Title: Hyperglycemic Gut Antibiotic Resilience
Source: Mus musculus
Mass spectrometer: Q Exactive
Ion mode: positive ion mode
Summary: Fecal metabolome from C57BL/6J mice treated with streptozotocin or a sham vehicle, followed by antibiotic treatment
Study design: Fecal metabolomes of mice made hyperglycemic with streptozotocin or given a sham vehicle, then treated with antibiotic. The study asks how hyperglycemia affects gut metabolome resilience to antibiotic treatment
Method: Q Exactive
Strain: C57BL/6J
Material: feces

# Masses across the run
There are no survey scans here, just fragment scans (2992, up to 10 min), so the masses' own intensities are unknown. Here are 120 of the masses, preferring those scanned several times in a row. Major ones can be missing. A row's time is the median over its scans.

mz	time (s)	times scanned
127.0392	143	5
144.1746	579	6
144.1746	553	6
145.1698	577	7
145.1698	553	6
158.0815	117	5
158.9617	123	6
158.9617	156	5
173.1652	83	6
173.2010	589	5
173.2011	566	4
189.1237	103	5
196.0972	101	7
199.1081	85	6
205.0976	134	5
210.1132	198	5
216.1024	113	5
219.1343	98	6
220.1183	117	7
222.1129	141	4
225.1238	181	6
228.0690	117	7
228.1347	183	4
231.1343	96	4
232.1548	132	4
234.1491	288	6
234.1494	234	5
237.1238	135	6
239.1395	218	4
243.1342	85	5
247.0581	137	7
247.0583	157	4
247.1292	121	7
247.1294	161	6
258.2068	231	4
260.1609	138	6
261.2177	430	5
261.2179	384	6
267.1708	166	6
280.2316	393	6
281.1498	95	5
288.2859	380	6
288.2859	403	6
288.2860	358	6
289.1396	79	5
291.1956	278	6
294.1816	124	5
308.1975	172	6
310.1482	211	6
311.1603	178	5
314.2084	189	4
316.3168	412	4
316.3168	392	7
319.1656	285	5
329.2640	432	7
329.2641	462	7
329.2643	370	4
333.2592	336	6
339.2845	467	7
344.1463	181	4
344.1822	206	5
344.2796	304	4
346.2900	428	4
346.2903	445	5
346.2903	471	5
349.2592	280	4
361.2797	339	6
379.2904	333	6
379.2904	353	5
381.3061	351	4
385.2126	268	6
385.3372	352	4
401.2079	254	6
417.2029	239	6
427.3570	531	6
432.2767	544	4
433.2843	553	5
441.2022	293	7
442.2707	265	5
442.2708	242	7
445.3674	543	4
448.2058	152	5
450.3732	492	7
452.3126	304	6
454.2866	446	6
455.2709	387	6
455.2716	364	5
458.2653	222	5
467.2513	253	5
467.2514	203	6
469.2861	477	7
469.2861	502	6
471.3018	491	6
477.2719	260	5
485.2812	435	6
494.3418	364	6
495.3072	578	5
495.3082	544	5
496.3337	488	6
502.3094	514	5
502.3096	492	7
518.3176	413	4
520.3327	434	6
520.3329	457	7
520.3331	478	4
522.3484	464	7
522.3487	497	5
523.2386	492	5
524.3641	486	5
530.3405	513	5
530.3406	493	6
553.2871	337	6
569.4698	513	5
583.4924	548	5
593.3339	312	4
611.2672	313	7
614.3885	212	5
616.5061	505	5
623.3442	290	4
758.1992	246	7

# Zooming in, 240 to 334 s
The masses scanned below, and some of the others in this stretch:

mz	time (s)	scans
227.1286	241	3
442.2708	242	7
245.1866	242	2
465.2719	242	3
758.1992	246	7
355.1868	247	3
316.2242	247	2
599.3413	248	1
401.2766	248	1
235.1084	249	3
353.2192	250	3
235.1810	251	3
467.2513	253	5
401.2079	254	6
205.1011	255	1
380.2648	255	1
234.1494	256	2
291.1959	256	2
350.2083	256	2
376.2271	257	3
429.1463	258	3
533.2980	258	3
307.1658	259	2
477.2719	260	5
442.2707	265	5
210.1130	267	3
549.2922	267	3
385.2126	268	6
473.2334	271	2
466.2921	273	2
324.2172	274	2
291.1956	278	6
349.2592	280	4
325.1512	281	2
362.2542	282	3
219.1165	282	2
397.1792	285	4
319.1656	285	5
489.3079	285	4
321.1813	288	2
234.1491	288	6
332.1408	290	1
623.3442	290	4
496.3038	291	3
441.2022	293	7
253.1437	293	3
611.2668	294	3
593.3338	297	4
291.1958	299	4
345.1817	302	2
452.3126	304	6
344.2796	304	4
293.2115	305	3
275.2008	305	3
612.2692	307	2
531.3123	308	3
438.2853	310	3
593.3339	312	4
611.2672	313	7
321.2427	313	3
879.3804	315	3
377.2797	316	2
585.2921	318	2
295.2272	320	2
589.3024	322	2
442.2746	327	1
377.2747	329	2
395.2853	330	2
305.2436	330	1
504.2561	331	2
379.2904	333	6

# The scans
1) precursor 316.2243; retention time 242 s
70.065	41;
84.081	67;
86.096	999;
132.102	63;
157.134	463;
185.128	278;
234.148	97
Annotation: C15H30N3O4+; most likely C15H29N3O4 as [M+H]+. No structure assigned.
Assigned peaks:
70.065: C4H8N+
84.081: C5H10N+
86.096: C5H12N+
132.102: C6H14NO2+
157.134: C8H17N2O+
185.128: C9H17N2O2+
234.148: C14H20NO2+

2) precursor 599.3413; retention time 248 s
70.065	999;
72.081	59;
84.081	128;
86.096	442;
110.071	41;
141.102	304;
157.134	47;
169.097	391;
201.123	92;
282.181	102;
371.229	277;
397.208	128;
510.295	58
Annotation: C27H47N6O9+; most likely C27H46N6O9 as [M+H]+. No structure assigned. Class: Polypeptides.
Assigned peaks:
70.065: C4H8N+
72.081: C4H10N+
84.081: C5H10N+
86.096: C5H12N+
110.071: C5H8N3+
141.102: C7H13N2O+
157.134: C8H17N2O+
169.097: C8H13N2O2+
201.123: C9H17N2O3+
282.181: C14H24N3O3+
397.208: C18H29N4O6+

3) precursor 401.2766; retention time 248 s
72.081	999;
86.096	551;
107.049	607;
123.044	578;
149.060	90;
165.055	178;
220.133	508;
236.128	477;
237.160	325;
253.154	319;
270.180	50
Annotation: C19H37N4O5+; most likely C19H36N4O5 as [M+H]+. No structure assigned. Class: Polypeptides.
Assigned peaks:
72.081: C4H10N+
86.096: C5H12N+
107.049: C7H7O+
123.044: C7H7O2+
149.060: C9H9O2+
165.055: C9H9O3+
220.133: C13H18NO2+
237.160: C13H21N2O2+
253.154: C13H21N2O3+
270.180: C13H24N3O3+

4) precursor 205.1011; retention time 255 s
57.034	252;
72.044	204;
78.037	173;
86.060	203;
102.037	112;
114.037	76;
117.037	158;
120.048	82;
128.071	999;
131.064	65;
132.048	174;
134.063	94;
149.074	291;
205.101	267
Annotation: Composition C8H17N2O2S+; not identified further. Class: Carboxylic acids and derivatives.
Assigned peaks:
57.034: C3H5O+
72.044: C3H6NO+
78.037: C2H8NS+
86.060: C4H8NO+
102.037: C4H8NS+
114.037: C5H8NS+ loss of C3H9NO2
117.037: C5H9OS+ loss of C3H8N2O
120.048: C4H10NOS+ loss of C4H7NO
128.071: C6H10NO2+ loss of C2H7NS
131.064: C5H11N2S+ loss of C3H6O2
132.048: C5H10NOS+ loss of C3H7NO
134.063: C5H12NOS+ loss of C3H5NO
149.074: C5H13N2OS+ loss of C3H4O
205.101: C8H17N2O2S+ (precursor)

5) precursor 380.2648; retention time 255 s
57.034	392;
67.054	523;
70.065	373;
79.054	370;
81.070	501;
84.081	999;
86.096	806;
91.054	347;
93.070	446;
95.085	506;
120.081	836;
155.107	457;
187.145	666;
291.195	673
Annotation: Composition C18H38NO7+; not identified further.
Assigned peaks:
57.034: C3H5O+
67.054: C5H7+
79.054: C6H7+
81.070: C6H9+
91.054: C7H7+
93.070: C7H9+
95.085: C7H11+
155.107: C9H15O2+
291.195: C18H27O3+

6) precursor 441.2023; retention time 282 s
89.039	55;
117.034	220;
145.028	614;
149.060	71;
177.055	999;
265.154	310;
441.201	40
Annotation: Tentative: Diferuloyl putrescine (C24H28N2O6, [M+H]+), COc1cc(C=CC(=O)NCCCCNC(=O)C=Cc2ccc(O)c(OC)c2)ccc1O, or a close isomer.
Assigned peaks:
117.034: C8H5O+
145.028: C9H5O2+
149.060: C9H9O2+
177.055: C10H9O3+
265.154: C14H21N2O3+
441.201: C24H29N2O6+ (precursor)

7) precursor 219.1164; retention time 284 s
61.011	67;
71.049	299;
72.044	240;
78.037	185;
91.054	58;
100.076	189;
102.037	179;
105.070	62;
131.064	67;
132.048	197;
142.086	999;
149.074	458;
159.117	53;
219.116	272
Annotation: Composition C9H19N2O2S+; not identified further. Class: Carboxylic acids and derivatives. May be an in-source fragment.
Assigned peaks:
61.011: C2H5S+
71.049: C4H7O+
72.044: C3H6NO+
78.037: C2H8NS+
91.054: C7H7+
100.076: C5H10NO+
102.037: C4H8NS+
105.070: C8H9+
131.064: C5H11N2S+ loss of C4H8O2
132.048: C5H10NOS+ loss of C4H9NO
142.086: C7H12NO2+ loss of C2H7NS
149.074: C5H13N2OS+ loss of C4H6O
219.116: C9H19N2O2S+ (precursor)

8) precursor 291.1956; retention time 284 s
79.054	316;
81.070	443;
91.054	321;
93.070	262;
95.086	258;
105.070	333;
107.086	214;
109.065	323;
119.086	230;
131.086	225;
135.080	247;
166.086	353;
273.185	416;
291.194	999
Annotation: Composition C18H27O3+; not identified further. May be an in-source fragment.
Assigned peaks:
79.054: C6H7+
81.070: C6H9+
91.054: C7H7+
93.070: C7H9+
95.086: C7H11+
105.070: C8H9+
107.086: C8H11+
109.065: C7H9O+
119.086: C9H11+
131.086: C10H11+
135.080: C9H11O+
273.185: C18H25O2+ loss of H2O
291.194: C18H27O3+ (precursor)

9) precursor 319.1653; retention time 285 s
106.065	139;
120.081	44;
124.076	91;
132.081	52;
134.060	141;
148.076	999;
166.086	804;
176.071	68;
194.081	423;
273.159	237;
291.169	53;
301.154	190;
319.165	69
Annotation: C17H23N2O4+; most likely C17H22N2O4 as [M+H]+. No structure assigned.
Assigned peaks:
106.065: C7H8N+
120.081: C8H10N+
124.076: C7H10NO+
132.081: C9H10N+
134.060: C8H8NO+
148.076: C9H10NO+
166.086: C9H12NO2+
176.071: C10H10NO2+
194.081: C10H12NO3+
273.159: C16H21N2O2+ loss of CH2O2
291.169: C16H23N2O3+ loss of CO
301.154: C17H21N2O3+ loss of H2O
319.165: C17H23N2O4+ (precursor)

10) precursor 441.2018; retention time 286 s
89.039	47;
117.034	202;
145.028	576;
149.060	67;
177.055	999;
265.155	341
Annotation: Formula C24H28N2O6, ion [M+H]+. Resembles Diferuloyl putrescine (COc1cc(C=CC(=O)NCCCCNC(=O)C=Cc2ccc(O)c(OC)c2)ccc1O) but not peak for peak; possibly an isomer. Class: Phenols.
Assigned peaks:
117.034: C8H5O+
145.028: C9H5O2+
149.060: C9H9O2+
177.055: C10H9O3+
265.155: C14H21N2O3+

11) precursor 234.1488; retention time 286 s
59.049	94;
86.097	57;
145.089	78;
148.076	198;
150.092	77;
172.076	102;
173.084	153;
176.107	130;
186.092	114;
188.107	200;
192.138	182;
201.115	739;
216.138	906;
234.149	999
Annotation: Composition C14H20NO2+; not identified further.
Assigned peaks:
59.049: C3H7O+
86.097: C5H12N+
148.076: C9H10NO+ loss of C5H10O
150.092: C9H12NO+ loss of C5H8O
172.076: C11H10NO+
173.084: C11H11NO+•
176.107: C11H14NO+ loss of C3H6O
186.092: C12H12NO+
188.107: C12H14NO+ loss of C2H6O
192.138: C12H18NO+ loss of C2H2O
201.115: C13H15NO+•
216.138: C14H18NO+ loss of H2O
234.149: C14H20NO2+ (precursor)

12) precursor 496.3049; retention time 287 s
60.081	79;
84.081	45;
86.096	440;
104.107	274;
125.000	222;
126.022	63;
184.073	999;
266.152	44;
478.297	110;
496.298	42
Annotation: Lipid PC 15:0 (C23H46NO8P, [M+H]+); chains and positions are not fixed.
Assigned peaks:
60.081: C3H10N+
84.081: C5H10N+
86.096: C5H12N+
104.107: C5H14NO+
125.000: C2H6O4P+
184.073: C5H15NO4P+
266.152: C11H25NO4P+
496.298: C23H47NO8P+ (precursor)

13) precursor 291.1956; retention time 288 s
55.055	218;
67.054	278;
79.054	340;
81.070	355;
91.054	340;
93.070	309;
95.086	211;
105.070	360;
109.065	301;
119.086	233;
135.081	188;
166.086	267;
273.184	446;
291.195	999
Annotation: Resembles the [M+H-H2O]+ spectrum of FA 18:3;O2 (m/z 293.2111); the precursor differs by -H2. Ion formula C18H27O3+. The formula is firmer than the structure.
Assigned peaks:
55.055: C4H7+
67.054: C5H7+
79.054: C6H7+
81.070: C6H9+
91.054: C7H7+
93.070: C7H9+
95.086: C7H11+
105.070: C8H9+
109.065: C7H9O+
119.086: C9H11+
135.081: C9H11O+
273.184: C18H25O2+ loss of H2O
291.195: C18H27O3+ (precursor)

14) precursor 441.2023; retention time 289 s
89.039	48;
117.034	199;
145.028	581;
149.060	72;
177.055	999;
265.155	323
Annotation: Formula C24H28N2O6, ion [M+H]+. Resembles Diferuloyl putrescine (N(CCCCNC(=O)C=Cc1ccc(O)c(OC)c1)C(=O)C=Cc1ccc(O)c(OC)c1) but not peak for peak; possibly an isomer. Compound class: Benzenoids / Phenols.
Assigned peaks:
117.034: C8H5O+
145.028: C9H5O2+
149.060: C9H9O2+
177.055: C10H9O3+
265.155: C14H21N2O3+

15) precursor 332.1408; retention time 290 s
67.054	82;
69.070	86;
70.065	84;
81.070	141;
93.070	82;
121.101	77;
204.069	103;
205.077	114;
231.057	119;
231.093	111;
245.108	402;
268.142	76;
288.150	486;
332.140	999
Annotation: C17H19FN3O3+; most likely C17H18FN3O3 as [M+H]+. No structure assigned.
Assigned peaks:
67.054: C5H7+
69.070: C5H9+
70.065: C4H8N+
81.070: C6H9+
93.070: C7H9+
121.101: C9H13+
204.069: C11H9FN2O+•
205.077: C11H10FN2O+
231.057: C12H8FN2O2+
231.093: C13H12FN2O+
288.150: C16H19FN3O+ loss of CO2
332.140: C17H19FN3O3+ (precursor)
Possible structures for C17H18FN3O3 [M+H]+ (probability):
0.05 CC1CN(c2c(F)cc3c(=O)c(C(=O)O)cn4c3c2CC4)CCN1
0.05 CC1CCN(c2cc3c(cc2F)c(=O)c(C(=O)O)cn3C2CC2)N1
0.90 none of these

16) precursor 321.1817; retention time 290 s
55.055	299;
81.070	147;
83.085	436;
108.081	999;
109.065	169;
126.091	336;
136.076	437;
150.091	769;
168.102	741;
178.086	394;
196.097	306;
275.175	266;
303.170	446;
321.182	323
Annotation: C17H25N2O4+; most likely C17H24N2O4 as [M+H]+. No structure assigned.
Assigned peaks:
55.055: C4H7+
81.070: C6H9+
83.085: C6H11+
108.081: C7H10N+
109.065: C7H9O+
126.091: C7H12NO+
136.076: C8H10NO+
150.091: C9H12NO+
168.102: C9H14NO2+
178.086: C10H12NO2+
196.097: C10H14NO3+
275.175: C16H23N2O2+ loss of CH2O2
303.170: C17H23N2O3+ loss of H2O
321.182: C17H25N2O4+ (precursor)

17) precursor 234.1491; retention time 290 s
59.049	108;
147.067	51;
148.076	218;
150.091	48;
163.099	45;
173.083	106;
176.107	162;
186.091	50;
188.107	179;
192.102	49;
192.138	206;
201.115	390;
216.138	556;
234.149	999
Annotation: Composition C14H20NO2+; not identified further.
Assigned peaks:
59.049: C3H7O+
148.076: C9H10NO+ loss of C5H10O
150.091: C9H12NO+ loss of C5H8O
173.083: C11H11NO+•
176.107: C11H14NO+ loss of C3H6O
186.091: C12H12NO+
188.107: C12H14NO+ loss of C2H6O
192.102: C11H14NO2+ loss of C3H6
192.138: C12H18NO+ loss of C2H2O
201.115: C13H15NO+•
216.138: C14H18NO+ loss of H2O
234.149: C14H20NO2+ (precursor)

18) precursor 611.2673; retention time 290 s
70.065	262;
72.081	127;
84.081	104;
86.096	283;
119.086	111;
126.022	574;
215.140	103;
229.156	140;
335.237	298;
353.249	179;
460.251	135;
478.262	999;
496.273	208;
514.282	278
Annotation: C26H47N2O10S2+; most likely C26H43NO10S2 as [M+NH4]+. No structure assigned. Class: Steroids and steroid derivatives.
Assigned peaks:
70.065: C4H8N+
72.081: C4H10N+
84.081: C5H10N+
86.096: C5H12N+
119.086: C9H11+
126.022: C2H8NO3S+
215.140: C10H19N2O3+
460.251: C23H40O7S+•
514.282: C26H44NO7S+ loss of H3NO3S
Possible structures for C26H43NO10S2 [M+NH4]+ (probability):
0.09 CC(CCC(=O)NCCS(=O)(=O)O)C1CCC2C3C(OS(=O)(=O)O)CC4CC(=O)CCC4(C)C3CC(O)C12C (in silico)
0.08 Taurocholenate sulfate, CC(C=CC(=O)NCCS(=O)(=O)O)C1CCC2C3C(O)CC4CC(OS(=O)(=O)O)CCC4(C)C3CC(O)C12C
0.05 CC(CCC(=O)NCCS(=O)(=O)O)C1CCC2C3C(O)CC4CC(=O)CCC4(C)C3CC(OS(=O)(=O)O)C12C (in silico)
0.78 none of these

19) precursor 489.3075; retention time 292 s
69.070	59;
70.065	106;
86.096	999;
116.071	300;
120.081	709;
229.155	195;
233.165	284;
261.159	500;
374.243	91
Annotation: C26H41N4O5+; most likely C26H40N4O5 as [M+H]+. No structure assigned. Class: Polypeptides.
Assigned peaks:
69.070: C5H9+
70.065: C4H8N+
86.096: C5H12N+
116.071: C5H10NO2+
120.081: C8H10N+
229.155: C11H21N2O3+
233.165: C14H21N2O+
261.159: C15H21N2O2+
374.243: C21H32N3O3+
Possible structures for C26H40N4O5 [M+H]+ (probability):
0.09 CCC(C)C(N)C(=O)NC(Cc1ccccc1)C(=O)NC(C(=O)N1CCCC1C(=O)O)C(C)CC (in silico)
0.03 CCC(C)C(N)C(=O)NC(Cc1ccccc1)C(=O)NC(CC(C)C)C(=O)N1CCCC1C(=O)O (in silico)
0.03 CCC(C)C(NC(=O)C(Cc1ccccc1)NC(=O)C(N)CC(C)C)C(=O)N1CCCC1C(=O)O (in silico)
0.85 none of these

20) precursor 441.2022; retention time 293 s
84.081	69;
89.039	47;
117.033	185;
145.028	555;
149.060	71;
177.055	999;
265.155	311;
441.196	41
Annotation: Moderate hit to Diferuloyl putrescine, COc1cc(C=CC(=O)NCCCCNC(=O)C=Cc2ccc(O)c(OC)c2)ccc1O; C24H28N2O6 as [M+H]+. The formula is firmer than the structure.
Assigned peaks:
117.033: C8H5O+
145.028: C9H5O2+
149.060: C9H9O2+
177.055: C10H9O3+
265.155: C14H21N2O3+

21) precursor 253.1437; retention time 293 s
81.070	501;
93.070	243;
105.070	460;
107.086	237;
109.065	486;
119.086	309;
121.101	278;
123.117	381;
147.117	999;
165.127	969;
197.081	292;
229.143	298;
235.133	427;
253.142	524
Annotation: Composition C14H21O4+; not identified further.
Assigned peaks:
81.070: C6H9+
93.070: C7H9+
105.070: C8H9+
107.086: C8H11+
109.065: C7H9O+
119.086: C9H11+
121.101: C9H13+
123.117: C9H15+
147.117: C11H15+
165.127: C11H17O+ loss of C3H4O3
197.081: C10H13O4+ loss of C4H8
235.133: C14H19O3+ loss of H2O
253.142: C14H21O4+ (precursor)

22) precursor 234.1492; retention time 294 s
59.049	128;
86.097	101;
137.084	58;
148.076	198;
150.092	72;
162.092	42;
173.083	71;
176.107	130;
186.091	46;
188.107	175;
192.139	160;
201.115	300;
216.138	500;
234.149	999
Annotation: Composition C14H20NO2+; not identified further.
Assigned peaks:
59.049: C3H7O+
86.097: C5H12N+
137.084: C8H11NO+•
148.076: C9H10NO+ loss of C5H10O
150.092: C9H12NO+ loss of C5H8O
162.092: C10H12NO+ loss of C4H8O
173.083: C11H11NO+•
176.107: C11H14NO+ loss of C3H6O
186.091: C12H12NO+
188.107: C12H14NO+ loss of C2H6O
192.139: C12H18NO+ loss of C2H2O
201.115: C13H15NO+•
216.138: C14H18NO+ loss of H2O
234.149: C14H20NO2+ (precursor)

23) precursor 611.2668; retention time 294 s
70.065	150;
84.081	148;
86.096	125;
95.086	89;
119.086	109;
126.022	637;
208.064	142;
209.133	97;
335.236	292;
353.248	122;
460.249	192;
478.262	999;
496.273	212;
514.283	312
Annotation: C26H47N2O10S2+; most likely C26H43NO10S2 as [M+NH4]+. No structure assigned. Class: Steroids and steroid derivatives.
Assigned peaks:
70.065: C4H8N+
84.081: C5H10N+
86.096: C5H12N+
95.086: C7H11+
119.086: C9H11+
126.022: C2H8NO3S+
208.064: C7H14NO4S+
460.249: C23H40O7S+•
514.283: C26H44NO7S+ loss of H3NO3S
Possible structures for C26H43NO10S2 [M+NH4]+ (probability):
0.09 CC(CCC(=O)NCCS(=O)(=O)O)C1CCC2C3C(OS(=O)(=O)O)CC4CC(=O)CCC4(C)C3CC(O)C12C (in silico)
0.08 Taurocholenate sulfate, CC(C=CC(=O)NCCS(=O)(=O)O)C1CCC2C3C(O)CC4CC(OS(=O)(=O)O)CCC4(C)C3CC(O)C12C
0.05 CC(CCC(=O)NCCS(=O)(=O)O)C1CCC2C3C(O)CC4CC(=O)CCC4(C)C3CC(OS(=O)(=O)O)C12C (in silico)
0.78 none of these

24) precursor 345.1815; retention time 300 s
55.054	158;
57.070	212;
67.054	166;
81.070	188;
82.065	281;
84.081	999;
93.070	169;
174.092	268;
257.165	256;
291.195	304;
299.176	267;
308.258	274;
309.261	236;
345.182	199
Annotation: Ion formula probably C19H25N2O4+.
Assigned peaks:
55.054: C4H7+
57.070: C4H9+
67.054: C5H7+
81.070: C6H9+
82.065: C5H8N+
84.081: C5H10N+
93.070: C7H9+
174.092: C11H12NO+
257.165: C16H21N2O+ loss of C3H4O3
299.176: C18H23N2O2+ loss of CH2O2
345.182: C19H25N2O4+ (precursor)

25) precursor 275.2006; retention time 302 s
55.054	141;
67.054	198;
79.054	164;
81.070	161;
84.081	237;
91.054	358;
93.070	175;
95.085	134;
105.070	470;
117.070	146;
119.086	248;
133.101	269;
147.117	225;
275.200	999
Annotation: By mass alone: 147.117 C11H15+, 133.101 C10H13+, 119.086 C9H11+, 117.070 C9H9+, 105.070 C8H9+, 95.085 C7H11+, 93.070 C7H9+, 91.054 C7H7+, 84.081 C5H10N+, 81.070 C6H9+, 79.054 C6H7+, 67.054 C5H7+, 55.054 C4H7+. No confident formula. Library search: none.

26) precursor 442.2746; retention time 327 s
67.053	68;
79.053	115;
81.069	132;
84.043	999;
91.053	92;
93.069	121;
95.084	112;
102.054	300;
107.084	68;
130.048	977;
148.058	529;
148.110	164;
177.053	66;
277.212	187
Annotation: By mass alone: 67.053 C5H7+. No confident formula. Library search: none.

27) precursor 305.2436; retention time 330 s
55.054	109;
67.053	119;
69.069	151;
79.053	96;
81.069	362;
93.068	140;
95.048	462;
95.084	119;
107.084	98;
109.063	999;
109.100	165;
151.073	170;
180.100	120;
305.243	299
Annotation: By mass alone: 67.053 C5H7+, 55.054 C4H7+. No confident formula. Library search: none.

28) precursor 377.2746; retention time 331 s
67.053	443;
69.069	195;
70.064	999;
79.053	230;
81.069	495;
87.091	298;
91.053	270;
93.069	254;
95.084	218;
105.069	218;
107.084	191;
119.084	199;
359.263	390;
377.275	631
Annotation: Neutral losses: H2O to 359.263. By mass alone: 67.053 C5H7+. No confident formula. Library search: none.

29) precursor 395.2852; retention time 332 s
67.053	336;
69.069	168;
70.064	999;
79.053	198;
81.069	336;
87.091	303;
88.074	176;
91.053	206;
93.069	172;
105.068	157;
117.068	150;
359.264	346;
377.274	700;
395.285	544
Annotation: Neutral losses: H2O to 377.274, 2 H2O to 359.264. By mass alone: 67.053 C5H7+. No confident formula. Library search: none.

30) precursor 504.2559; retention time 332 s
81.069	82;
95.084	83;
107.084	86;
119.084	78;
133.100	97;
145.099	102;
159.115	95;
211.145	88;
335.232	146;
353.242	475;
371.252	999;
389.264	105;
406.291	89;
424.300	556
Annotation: Neutral losses: SO3 to 424.300. No confident formula. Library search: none.

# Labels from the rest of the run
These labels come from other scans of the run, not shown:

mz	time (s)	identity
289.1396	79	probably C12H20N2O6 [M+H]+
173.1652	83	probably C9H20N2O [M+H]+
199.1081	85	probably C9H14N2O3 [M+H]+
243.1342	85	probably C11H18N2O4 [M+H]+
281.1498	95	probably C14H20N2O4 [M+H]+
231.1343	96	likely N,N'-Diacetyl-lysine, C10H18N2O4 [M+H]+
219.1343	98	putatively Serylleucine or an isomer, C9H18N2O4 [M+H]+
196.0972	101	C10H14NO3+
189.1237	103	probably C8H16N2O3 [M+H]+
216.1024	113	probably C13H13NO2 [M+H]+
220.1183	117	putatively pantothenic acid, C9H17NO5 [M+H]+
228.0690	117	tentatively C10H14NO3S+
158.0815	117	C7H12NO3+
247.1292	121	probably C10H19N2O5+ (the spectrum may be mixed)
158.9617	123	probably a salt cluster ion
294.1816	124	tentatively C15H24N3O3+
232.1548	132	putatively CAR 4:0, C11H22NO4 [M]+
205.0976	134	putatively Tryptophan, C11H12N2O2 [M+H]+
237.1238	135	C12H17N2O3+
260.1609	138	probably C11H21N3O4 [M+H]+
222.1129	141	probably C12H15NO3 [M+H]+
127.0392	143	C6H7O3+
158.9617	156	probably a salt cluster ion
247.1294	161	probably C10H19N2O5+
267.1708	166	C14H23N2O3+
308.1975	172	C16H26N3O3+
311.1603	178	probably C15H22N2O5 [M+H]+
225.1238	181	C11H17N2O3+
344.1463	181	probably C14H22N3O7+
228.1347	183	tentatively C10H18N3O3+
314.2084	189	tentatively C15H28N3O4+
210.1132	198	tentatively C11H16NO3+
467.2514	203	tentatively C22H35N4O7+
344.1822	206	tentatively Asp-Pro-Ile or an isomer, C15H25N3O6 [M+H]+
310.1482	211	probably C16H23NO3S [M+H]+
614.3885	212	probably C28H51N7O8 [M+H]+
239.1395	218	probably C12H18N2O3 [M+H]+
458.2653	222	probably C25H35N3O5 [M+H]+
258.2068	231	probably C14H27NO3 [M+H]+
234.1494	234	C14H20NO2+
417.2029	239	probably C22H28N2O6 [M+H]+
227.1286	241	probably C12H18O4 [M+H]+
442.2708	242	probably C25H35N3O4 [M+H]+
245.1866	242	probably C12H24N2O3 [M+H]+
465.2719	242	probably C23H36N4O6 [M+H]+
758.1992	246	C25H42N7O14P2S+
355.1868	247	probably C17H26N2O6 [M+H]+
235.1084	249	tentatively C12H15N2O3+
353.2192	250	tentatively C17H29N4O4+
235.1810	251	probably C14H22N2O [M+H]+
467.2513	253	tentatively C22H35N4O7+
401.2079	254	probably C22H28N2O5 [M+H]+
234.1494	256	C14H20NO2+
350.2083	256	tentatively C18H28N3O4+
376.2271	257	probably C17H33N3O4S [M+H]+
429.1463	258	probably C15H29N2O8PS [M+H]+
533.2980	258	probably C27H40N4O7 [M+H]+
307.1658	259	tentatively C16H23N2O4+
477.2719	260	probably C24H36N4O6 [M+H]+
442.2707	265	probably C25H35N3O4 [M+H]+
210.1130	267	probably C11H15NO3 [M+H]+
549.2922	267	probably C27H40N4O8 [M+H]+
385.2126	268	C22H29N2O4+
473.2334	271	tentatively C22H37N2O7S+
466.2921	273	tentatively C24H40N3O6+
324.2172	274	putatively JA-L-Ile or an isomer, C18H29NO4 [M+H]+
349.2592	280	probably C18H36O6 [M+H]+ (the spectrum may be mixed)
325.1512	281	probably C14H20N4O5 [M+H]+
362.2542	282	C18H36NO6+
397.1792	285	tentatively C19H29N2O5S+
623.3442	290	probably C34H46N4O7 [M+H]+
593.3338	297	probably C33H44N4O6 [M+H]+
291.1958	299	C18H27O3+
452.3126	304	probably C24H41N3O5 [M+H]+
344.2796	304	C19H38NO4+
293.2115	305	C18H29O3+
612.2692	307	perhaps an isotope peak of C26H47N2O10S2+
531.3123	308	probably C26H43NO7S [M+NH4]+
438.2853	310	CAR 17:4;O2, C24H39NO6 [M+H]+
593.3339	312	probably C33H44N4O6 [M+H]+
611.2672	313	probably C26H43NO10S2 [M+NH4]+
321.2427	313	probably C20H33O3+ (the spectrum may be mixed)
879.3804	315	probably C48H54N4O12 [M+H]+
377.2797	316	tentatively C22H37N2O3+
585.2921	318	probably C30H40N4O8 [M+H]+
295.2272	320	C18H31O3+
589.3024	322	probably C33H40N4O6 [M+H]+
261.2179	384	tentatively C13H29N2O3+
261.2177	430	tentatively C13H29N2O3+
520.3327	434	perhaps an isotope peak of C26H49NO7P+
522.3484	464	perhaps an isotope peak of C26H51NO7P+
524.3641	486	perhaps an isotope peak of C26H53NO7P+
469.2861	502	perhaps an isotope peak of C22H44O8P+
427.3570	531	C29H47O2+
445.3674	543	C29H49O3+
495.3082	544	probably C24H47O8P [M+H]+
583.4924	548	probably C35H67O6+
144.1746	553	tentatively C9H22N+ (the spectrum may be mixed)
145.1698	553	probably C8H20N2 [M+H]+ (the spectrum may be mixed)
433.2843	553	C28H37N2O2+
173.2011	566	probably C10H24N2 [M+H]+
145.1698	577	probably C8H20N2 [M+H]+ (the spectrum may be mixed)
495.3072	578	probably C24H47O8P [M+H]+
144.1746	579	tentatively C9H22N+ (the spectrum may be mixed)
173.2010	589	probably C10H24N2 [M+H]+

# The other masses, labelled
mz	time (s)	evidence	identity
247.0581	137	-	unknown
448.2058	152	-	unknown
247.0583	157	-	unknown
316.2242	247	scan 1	probably C15H29N3O4 [M+H]+
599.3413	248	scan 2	probably C27H46N6O9 [M+H]+
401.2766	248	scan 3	probably C19H36N4O5 [M+H]+
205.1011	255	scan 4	C8H17N2O2S+
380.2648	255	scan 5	C18H38NO7+
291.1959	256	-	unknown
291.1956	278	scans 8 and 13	C18H27O3+
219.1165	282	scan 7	C9H19N2O2S+
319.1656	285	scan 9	probably C17H22N2O4 [M+H]+
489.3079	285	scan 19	probably C26H40N4O5 [M+H]+
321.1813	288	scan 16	probably C17H24N2O4 [M+H]+
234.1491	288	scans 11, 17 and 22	C14H20NO2+
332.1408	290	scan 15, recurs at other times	probably C17H18FN3O3 [M+H]+ (perhaps background, or a peak's tail)
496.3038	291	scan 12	PC 15:0, C23H46NO8P [M+H]+
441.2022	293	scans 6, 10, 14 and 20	tentatively Diferuloyl putrescine or an isomer, C24H28N2O6 [M+H]+
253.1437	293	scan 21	C14H21O4+
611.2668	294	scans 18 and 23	probably C26H43NO10S2 [M+NH4]+
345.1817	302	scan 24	tentatively C19H25N2O4+
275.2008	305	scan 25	unknown
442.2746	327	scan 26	unknown
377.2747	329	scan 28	unknown
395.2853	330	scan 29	unknown
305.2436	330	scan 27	unknown
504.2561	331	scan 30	unknown
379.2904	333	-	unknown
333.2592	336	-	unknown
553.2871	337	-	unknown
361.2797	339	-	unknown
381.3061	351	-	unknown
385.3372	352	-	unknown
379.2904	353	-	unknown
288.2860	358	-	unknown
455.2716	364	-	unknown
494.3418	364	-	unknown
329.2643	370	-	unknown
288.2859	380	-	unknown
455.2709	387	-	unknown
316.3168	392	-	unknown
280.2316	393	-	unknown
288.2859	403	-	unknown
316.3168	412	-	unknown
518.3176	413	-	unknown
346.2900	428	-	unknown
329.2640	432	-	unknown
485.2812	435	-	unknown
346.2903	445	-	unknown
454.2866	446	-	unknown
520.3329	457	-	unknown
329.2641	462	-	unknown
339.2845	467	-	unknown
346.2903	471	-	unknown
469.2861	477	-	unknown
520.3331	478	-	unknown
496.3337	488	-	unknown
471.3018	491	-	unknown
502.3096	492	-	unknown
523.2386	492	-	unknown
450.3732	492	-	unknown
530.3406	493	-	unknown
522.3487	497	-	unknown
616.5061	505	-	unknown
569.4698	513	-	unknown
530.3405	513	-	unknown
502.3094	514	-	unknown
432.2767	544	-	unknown